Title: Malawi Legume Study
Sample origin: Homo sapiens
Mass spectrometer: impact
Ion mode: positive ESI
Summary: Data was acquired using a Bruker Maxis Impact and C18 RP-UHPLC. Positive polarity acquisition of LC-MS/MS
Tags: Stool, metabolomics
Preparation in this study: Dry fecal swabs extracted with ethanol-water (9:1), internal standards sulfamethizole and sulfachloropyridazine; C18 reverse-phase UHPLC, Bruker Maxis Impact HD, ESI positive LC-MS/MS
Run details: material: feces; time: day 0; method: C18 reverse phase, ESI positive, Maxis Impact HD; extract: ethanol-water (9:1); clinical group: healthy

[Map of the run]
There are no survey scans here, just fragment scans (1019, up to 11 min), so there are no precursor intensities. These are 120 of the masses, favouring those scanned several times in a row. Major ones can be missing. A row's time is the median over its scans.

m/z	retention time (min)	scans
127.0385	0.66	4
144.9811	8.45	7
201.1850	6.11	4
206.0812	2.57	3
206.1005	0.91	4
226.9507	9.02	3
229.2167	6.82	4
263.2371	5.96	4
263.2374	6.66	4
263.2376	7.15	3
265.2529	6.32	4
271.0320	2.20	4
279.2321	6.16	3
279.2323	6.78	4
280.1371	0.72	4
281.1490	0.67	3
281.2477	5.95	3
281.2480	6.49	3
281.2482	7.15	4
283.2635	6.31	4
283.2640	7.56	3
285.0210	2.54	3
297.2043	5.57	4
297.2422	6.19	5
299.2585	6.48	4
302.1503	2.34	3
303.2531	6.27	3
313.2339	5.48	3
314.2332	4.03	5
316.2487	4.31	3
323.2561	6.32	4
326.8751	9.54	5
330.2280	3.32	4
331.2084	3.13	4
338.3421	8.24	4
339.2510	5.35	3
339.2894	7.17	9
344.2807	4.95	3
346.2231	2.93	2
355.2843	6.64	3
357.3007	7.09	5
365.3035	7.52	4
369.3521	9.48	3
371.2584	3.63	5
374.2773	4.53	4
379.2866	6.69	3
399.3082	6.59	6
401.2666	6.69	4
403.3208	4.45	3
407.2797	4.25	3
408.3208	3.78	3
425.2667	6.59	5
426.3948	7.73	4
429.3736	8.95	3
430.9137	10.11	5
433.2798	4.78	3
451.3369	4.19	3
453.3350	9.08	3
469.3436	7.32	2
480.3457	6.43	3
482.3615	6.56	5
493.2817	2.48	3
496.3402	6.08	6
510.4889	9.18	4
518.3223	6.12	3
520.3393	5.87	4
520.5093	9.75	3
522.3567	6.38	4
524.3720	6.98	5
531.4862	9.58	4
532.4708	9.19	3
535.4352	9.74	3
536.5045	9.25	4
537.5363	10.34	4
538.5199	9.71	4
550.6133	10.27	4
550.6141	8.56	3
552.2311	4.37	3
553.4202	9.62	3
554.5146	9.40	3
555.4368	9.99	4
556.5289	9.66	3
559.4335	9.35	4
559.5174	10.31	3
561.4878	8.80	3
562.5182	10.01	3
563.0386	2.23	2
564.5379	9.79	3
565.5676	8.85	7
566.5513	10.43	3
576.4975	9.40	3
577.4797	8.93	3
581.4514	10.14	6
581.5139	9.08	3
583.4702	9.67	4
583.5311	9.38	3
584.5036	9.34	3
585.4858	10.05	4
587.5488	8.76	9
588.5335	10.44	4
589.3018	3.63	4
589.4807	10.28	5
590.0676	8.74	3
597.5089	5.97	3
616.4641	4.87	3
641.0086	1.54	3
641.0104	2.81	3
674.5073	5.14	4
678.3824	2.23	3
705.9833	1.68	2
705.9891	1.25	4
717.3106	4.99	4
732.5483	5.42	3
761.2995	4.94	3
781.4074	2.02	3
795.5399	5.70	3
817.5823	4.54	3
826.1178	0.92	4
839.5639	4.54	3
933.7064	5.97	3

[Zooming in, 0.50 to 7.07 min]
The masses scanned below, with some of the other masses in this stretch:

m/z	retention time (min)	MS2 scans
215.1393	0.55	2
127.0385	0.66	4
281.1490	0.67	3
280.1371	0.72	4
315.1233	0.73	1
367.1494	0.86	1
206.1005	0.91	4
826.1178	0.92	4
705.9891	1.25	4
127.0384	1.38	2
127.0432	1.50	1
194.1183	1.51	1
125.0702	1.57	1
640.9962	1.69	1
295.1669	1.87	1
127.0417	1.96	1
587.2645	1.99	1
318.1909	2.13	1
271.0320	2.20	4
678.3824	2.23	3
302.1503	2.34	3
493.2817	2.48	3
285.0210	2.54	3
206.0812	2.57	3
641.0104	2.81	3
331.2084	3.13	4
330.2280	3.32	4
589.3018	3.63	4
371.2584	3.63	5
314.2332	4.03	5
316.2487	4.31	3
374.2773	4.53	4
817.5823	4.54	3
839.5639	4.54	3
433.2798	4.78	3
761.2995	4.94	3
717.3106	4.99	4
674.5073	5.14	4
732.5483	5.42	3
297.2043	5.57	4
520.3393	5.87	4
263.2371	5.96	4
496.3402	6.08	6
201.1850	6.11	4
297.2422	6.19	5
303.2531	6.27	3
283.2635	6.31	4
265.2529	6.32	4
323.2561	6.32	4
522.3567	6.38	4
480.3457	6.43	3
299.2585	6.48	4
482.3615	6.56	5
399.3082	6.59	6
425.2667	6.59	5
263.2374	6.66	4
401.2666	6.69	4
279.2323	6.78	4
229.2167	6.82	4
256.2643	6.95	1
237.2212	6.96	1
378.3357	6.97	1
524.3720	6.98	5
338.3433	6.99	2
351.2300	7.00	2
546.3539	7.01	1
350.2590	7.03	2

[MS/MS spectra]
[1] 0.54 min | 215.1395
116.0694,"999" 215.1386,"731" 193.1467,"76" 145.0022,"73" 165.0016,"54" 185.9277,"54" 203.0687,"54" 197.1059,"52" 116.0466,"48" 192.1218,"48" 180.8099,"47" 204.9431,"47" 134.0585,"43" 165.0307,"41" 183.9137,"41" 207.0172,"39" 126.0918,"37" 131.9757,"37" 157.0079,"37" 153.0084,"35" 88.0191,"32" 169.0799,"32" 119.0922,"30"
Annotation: Ion formula C10H19N2O3+; adduct and structure open. This scan alone may not settle the call.

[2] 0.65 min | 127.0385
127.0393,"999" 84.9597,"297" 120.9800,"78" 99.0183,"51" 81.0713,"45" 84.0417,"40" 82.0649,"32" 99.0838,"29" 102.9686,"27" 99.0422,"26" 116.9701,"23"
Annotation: Tentative composition C6H7O3+. This scan alone may not settle the call.

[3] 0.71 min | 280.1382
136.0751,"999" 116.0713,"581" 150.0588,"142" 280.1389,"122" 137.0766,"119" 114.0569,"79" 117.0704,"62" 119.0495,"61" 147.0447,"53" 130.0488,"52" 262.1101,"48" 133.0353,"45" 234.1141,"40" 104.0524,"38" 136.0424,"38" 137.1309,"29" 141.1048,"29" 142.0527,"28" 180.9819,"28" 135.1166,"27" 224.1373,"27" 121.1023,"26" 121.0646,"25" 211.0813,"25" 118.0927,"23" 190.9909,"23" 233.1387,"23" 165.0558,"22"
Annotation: Small ions: 117.0704 C9H9+, 116.0713 C5H10NO2+. Ranked ion formulas (unconfirmed): C11H22NO7+, score 0.46. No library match.

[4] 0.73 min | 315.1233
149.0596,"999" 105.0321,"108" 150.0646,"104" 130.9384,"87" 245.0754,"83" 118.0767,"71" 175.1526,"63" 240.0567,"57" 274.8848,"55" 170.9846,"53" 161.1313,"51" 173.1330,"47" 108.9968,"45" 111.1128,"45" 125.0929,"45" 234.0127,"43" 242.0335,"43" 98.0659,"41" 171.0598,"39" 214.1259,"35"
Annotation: Likely Diethylene glycol dibenzoate, O=C(OCCOCCOC(=O)c1ccccc1)c1ccccc1 (C18H18O5, [M+H]+). This scan alone may not settle the call.
Assigned peaks:
  149.0596 = C9H9O2+ (piece *CCOC(=O)c1ccccc1)
Structure candidates for C18H18O5 [M+H]+, most likely first:
  Diethylene glycol dibenzoate, O=C(OCCOCCOC(=O)c1ccccc1)c1ccccc1 (0.87)
  other (0.13)

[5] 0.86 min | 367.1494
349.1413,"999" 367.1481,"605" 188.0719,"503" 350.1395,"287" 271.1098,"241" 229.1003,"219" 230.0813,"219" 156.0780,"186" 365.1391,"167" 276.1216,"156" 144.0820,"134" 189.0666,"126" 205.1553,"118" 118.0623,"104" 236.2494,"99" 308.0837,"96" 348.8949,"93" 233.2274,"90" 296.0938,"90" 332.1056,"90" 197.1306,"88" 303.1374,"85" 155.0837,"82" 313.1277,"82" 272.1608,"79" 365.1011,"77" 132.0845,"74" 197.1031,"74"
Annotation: Likely 1-beta-D-Glucopyranosyl-L-tryptophan, NC(Cc1cn(C2OC(CO)C(O)C(O)C2O)c2ccccc12)C(=O)O (C17H22N2O7, [M+H]+). This scan alone may not settle the call.
Assigned peaks:
  367.1481 = precursor
  349.1413 = C17H21N2O6+
  313.1277 = C15H21O7+
  276.1216 = C15H18NO4+
  230.0813 = C13H12NO3+
  189.0666 = C10H9N2O2+
Structure candidates for C17H22N2O7 [M+H]+, most likely first:
  1-beta-D-Glucopyranosyl-L-tryptophan, NC(Cc1cn(C2OC(CO)C(O)C(O)C2O)c2ccccc12)C(=O)O (0.73)
  other (0.27)

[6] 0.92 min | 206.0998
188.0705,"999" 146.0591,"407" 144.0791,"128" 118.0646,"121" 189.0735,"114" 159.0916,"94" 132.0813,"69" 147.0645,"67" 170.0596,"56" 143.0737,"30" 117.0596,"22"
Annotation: Small ions: 132.0813 C9H10N+, 118.0646 C8H8N+. No confident formula. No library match.

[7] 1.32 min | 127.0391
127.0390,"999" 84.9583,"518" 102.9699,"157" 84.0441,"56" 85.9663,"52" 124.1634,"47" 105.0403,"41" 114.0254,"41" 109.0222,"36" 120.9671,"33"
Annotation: Tentative composition C6H7O3+. This scan alone may not settle the call.

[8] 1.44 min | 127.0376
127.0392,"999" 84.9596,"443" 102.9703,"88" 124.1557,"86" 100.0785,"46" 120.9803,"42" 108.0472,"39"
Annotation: Reads as inorganic or metal-containing ion.

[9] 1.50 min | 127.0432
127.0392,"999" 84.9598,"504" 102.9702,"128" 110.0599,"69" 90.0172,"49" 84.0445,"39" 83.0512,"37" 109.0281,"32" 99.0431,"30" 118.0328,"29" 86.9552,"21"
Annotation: Reads as inorganic or metal-containing ion.

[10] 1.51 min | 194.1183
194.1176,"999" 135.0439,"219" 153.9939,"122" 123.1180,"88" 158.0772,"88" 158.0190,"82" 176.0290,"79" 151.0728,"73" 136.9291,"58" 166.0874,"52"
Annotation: Tentative composition C11H16NO2+. This scan alone may not settle the call.

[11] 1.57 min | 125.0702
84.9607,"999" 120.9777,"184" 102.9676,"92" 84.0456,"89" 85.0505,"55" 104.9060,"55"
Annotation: Tentative composition C6H9N2O+. The call may need more than this one scan. Much of the strong signal is not assigned to this ion.

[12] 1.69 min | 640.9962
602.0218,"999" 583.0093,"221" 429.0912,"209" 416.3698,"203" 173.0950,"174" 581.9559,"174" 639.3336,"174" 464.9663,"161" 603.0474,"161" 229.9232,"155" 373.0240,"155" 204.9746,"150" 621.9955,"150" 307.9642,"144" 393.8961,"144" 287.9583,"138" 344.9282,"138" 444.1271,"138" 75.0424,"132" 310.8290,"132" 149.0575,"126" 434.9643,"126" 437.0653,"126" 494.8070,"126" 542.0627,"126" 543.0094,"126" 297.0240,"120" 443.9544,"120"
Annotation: Precursor loses C6H8O6 to 464.9663. No confident formula. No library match.

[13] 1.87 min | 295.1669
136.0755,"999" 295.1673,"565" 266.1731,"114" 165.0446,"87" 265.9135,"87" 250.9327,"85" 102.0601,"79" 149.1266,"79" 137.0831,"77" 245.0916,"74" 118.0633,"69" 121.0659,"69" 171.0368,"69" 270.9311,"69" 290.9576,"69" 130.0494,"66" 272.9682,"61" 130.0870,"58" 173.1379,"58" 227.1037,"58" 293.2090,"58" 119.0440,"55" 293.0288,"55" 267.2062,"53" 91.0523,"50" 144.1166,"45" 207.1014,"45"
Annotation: Small ions: 130.0870 C6H12NO2+. No confident formula. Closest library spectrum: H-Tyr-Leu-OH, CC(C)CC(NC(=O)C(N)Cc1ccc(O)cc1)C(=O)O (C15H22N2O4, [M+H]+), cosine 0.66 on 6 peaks; too weak to name it.

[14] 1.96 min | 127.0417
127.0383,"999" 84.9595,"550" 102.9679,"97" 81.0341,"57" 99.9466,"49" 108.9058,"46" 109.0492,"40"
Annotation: Reads as inorganic or metal-containing ion.

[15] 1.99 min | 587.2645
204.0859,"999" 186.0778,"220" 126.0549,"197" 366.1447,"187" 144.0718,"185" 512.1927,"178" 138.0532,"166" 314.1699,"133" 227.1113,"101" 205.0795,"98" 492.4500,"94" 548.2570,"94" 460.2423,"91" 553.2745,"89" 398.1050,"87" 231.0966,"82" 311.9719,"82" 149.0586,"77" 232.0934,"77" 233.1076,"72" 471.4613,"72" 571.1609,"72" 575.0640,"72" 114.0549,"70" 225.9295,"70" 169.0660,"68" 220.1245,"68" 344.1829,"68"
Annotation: Tentative composition C23H43N2O15+.
Assigned peaks:
  548.2570 = C21H42NO15+
  233.1076 = C16H13N2+
  231.0966 = C9H15N2O5+
  227.1113 = C8H19O7+
  204.0859 = C8H14NO5+
  186.0778 = C11H10N2O+•
  126.0549 = C6H8NO2+
  114.0549 = C5H8NO2+
Structure candidates for C23H42N2O15 [M+H]+, most likely first:
  CC(=O)NC1C(OC2C(CO)OC(OC3C(O)C(C)OC(OCCCN)C3O)C(O)C2O)OC(CO)C(O)C1O (0.40)
  CC(=O)NC1C(OC2C(O)C(CO)OC(OCCCN)C2OC2OC(C)C(O)C(O)C2O)OC(CO)C(O)C1O (0.10)
  other (0.50)

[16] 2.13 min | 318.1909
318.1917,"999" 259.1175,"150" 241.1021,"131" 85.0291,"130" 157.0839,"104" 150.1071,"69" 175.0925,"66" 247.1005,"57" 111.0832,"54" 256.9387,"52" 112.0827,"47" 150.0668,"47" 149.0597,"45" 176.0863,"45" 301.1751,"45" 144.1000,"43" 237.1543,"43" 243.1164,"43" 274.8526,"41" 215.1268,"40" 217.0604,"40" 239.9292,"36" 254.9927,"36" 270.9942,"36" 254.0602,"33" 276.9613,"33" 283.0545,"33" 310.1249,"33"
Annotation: Tentative composition C15H28NO6+.

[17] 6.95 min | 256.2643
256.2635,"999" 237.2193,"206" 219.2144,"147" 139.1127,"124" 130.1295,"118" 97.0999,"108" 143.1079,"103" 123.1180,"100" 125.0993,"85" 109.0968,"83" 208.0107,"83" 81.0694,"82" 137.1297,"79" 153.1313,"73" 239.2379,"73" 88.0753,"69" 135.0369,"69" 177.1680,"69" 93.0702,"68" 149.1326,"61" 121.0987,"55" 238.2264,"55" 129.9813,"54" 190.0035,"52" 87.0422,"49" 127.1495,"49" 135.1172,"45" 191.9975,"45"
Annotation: Tentative composition C16H34NO+.

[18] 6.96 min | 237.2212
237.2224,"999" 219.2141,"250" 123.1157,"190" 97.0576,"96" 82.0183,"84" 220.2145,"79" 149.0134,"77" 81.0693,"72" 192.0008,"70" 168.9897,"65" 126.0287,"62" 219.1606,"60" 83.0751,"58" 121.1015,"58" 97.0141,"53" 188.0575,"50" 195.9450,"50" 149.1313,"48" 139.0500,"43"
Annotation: Likely formula C16H28O ([M+H]+, ion C16H29O+).

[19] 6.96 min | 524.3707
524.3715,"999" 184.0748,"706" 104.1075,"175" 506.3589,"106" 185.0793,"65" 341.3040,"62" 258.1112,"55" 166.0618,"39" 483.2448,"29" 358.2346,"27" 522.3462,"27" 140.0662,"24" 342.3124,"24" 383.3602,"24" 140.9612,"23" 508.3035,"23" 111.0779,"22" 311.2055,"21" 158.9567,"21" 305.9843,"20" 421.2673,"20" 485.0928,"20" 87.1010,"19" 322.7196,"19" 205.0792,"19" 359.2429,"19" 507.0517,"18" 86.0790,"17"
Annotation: Fragments are those of a lysophosphatidylcholine. Mass fits LPC 18:0, C26H54NO7P, as [M+H]+.
Assigned peaks:
  524.3715 = precursor
  506.3589 = C26H53NO6P+
  341.3040 = C21H41O3+
  184.0748 = C12H10NO+
  166.0618 = C5H13NO3P+
  104.1075 = C5H14NO+

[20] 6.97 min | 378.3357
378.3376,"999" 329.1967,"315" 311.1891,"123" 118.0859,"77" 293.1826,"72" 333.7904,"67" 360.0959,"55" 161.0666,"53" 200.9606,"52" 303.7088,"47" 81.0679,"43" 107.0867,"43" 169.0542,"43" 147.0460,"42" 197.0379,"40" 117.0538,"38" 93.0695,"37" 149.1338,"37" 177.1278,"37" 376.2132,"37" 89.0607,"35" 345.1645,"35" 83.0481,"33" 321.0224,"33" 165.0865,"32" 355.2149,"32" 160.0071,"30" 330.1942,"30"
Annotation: Small ions: 118.0859 C5H12NO2+, 117.0538 C5H9O3+, 93.0695 C7H9+. No confident formula. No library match.

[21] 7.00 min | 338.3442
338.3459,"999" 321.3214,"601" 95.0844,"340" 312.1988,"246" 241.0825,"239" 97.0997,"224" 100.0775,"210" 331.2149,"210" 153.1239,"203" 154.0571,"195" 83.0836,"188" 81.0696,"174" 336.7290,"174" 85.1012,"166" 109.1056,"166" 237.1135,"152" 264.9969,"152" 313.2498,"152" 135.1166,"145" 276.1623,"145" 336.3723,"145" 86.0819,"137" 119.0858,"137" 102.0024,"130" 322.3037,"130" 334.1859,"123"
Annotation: Small ions: 135.1166 C10H15+, 119.0858 C9H11+, 85.1012 C6H13+, 81.0696 C6H9+. No confident formula. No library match.

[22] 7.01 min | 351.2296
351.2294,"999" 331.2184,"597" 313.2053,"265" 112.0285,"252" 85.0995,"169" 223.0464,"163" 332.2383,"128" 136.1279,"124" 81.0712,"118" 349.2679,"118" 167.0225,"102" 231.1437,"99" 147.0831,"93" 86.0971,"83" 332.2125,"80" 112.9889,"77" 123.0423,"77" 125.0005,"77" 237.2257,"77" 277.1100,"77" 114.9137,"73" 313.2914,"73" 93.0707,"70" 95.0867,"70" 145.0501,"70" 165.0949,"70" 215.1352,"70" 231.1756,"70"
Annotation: Small ions: 93.0707 C7H9+, 86.0971 C5H12N+. No confident formula. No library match.

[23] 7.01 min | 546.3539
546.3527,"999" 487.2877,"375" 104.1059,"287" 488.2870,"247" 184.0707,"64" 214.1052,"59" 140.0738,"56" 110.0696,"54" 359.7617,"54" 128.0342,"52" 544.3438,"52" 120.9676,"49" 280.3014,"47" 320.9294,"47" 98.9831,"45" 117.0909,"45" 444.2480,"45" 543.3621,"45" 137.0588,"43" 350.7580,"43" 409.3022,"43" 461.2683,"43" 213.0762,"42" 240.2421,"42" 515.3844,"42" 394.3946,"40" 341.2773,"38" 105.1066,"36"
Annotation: Elutes with scan 19, and together they fit one molecule, C26H54NO7P, as [M+H]+ there and [M+Na]+ here. The ion is then C26H54NNaO7P+.

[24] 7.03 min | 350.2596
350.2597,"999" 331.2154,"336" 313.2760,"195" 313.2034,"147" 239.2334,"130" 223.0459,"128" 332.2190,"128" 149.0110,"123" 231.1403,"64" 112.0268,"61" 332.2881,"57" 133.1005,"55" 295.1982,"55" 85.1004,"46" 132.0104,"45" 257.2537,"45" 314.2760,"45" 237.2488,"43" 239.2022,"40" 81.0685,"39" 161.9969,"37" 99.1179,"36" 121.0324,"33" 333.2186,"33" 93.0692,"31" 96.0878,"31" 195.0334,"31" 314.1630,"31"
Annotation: Small ions: 133.1005 C10H13+, 93.0692 C7H9+, 85.1004 C6H13+. No confident formula. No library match.

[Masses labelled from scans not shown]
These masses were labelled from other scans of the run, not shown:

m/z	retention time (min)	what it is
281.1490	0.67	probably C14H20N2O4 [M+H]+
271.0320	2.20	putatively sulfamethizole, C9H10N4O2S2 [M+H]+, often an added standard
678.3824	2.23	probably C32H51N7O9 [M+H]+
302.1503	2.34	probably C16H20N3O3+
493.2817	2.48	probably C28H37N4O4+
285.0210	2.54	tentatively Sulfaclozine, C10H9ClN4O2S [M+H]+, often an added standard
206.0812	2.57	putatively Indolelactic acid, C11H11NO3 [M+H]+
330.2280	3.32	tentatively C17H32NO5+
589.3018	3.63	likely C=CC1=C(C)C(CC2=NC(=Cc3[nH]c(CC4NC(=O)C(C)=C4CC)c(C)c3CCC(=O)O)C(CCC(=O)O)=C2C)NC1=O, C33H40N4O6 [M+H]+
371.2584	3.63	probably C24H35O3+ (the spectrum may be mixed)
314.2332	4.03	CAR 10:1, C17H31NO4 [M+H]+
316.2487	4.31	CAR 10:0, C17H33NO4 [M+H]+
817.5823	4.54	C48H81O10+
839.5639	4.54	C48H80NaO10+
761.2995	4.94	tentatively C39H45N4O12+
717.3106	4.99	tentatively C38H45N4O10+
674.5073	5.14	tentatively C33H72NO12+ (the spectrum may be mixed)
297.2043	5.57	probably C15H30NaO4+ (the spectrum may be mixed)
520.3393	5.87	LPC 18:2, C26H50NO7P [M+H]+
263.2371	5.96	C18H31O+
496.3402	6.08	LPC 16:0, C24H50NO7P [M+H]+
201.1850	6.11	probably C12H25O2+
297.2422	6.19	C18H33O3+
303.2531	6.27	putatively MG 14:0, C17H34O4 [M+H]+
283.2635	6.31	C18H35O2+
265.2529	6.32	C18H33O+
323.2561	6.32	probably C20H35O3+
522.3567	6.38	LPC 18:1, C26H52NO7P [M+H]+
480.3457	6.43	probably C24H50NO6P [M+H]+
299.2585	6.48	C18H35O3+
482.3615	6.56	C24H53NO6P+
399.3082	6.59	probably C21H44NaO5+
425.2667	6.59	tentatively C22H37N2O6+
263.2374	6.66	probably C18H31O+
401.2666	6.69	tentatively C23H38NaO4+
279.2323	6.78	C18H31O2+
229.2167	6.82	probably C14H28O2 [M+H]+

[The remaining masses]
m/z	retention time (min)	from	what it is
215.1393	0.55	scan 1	probably C10H19N2O3+
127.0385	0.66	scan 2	tentatively C6H7O3+
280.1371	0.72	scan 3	not assigned
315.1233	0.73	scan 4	likely Diethylene glycol dibenzoate, C18H18O5 [M+H]+, usually a lab contaminant
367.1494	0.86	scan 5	likely 1-beta-D-Glucopyranosyl-L-tryptophan, C17H22N2O7 [M+H]+
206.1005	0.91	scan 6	not assigned
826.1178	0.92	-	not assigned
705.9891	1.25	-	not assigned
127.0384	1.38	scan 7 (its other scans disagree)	tentatively C6H7O3+
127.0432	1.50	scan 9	probably an inorganic or metal-containing ion
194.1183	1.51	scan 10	tentatively C11H16NO2+
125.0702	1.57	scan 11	tentatively C6H9N2O+ (the spectrum may be mixed)
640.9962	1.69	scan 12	not assigned
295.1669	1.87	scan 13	not assigned
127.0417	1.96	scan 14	probably an inorganic or metal-containing ion
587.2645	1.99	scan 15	tentatively C23H43N2O15+
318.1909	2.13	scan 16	tentatively C15H28NO6+
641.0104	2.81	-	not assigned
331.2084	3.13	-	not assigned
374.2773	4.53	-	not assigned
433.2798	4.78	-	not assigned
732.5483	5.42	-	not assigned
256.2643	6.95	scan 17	tentatively C16H34NO+
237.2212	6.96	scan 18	probably C16H28O [M+H]+
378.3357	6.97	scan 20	not assigned
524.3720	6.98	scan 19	LPC 18:0, C26H54NO7P [M+H]+
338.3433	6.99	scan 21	not assigned
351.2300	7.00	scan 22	not assigned
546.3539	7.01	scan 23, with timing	probably [M+Na]+ of the molecule that gives 524.3720 (LPC 18:0)
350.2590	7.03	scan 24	not assigned

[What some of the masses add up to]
- At 6.98 min, 2 masses probably come from one molecule, LPC 18:0 (C26H54NO7P): 524.3720 [M+H]+ and 546.3539 [M+Na]+.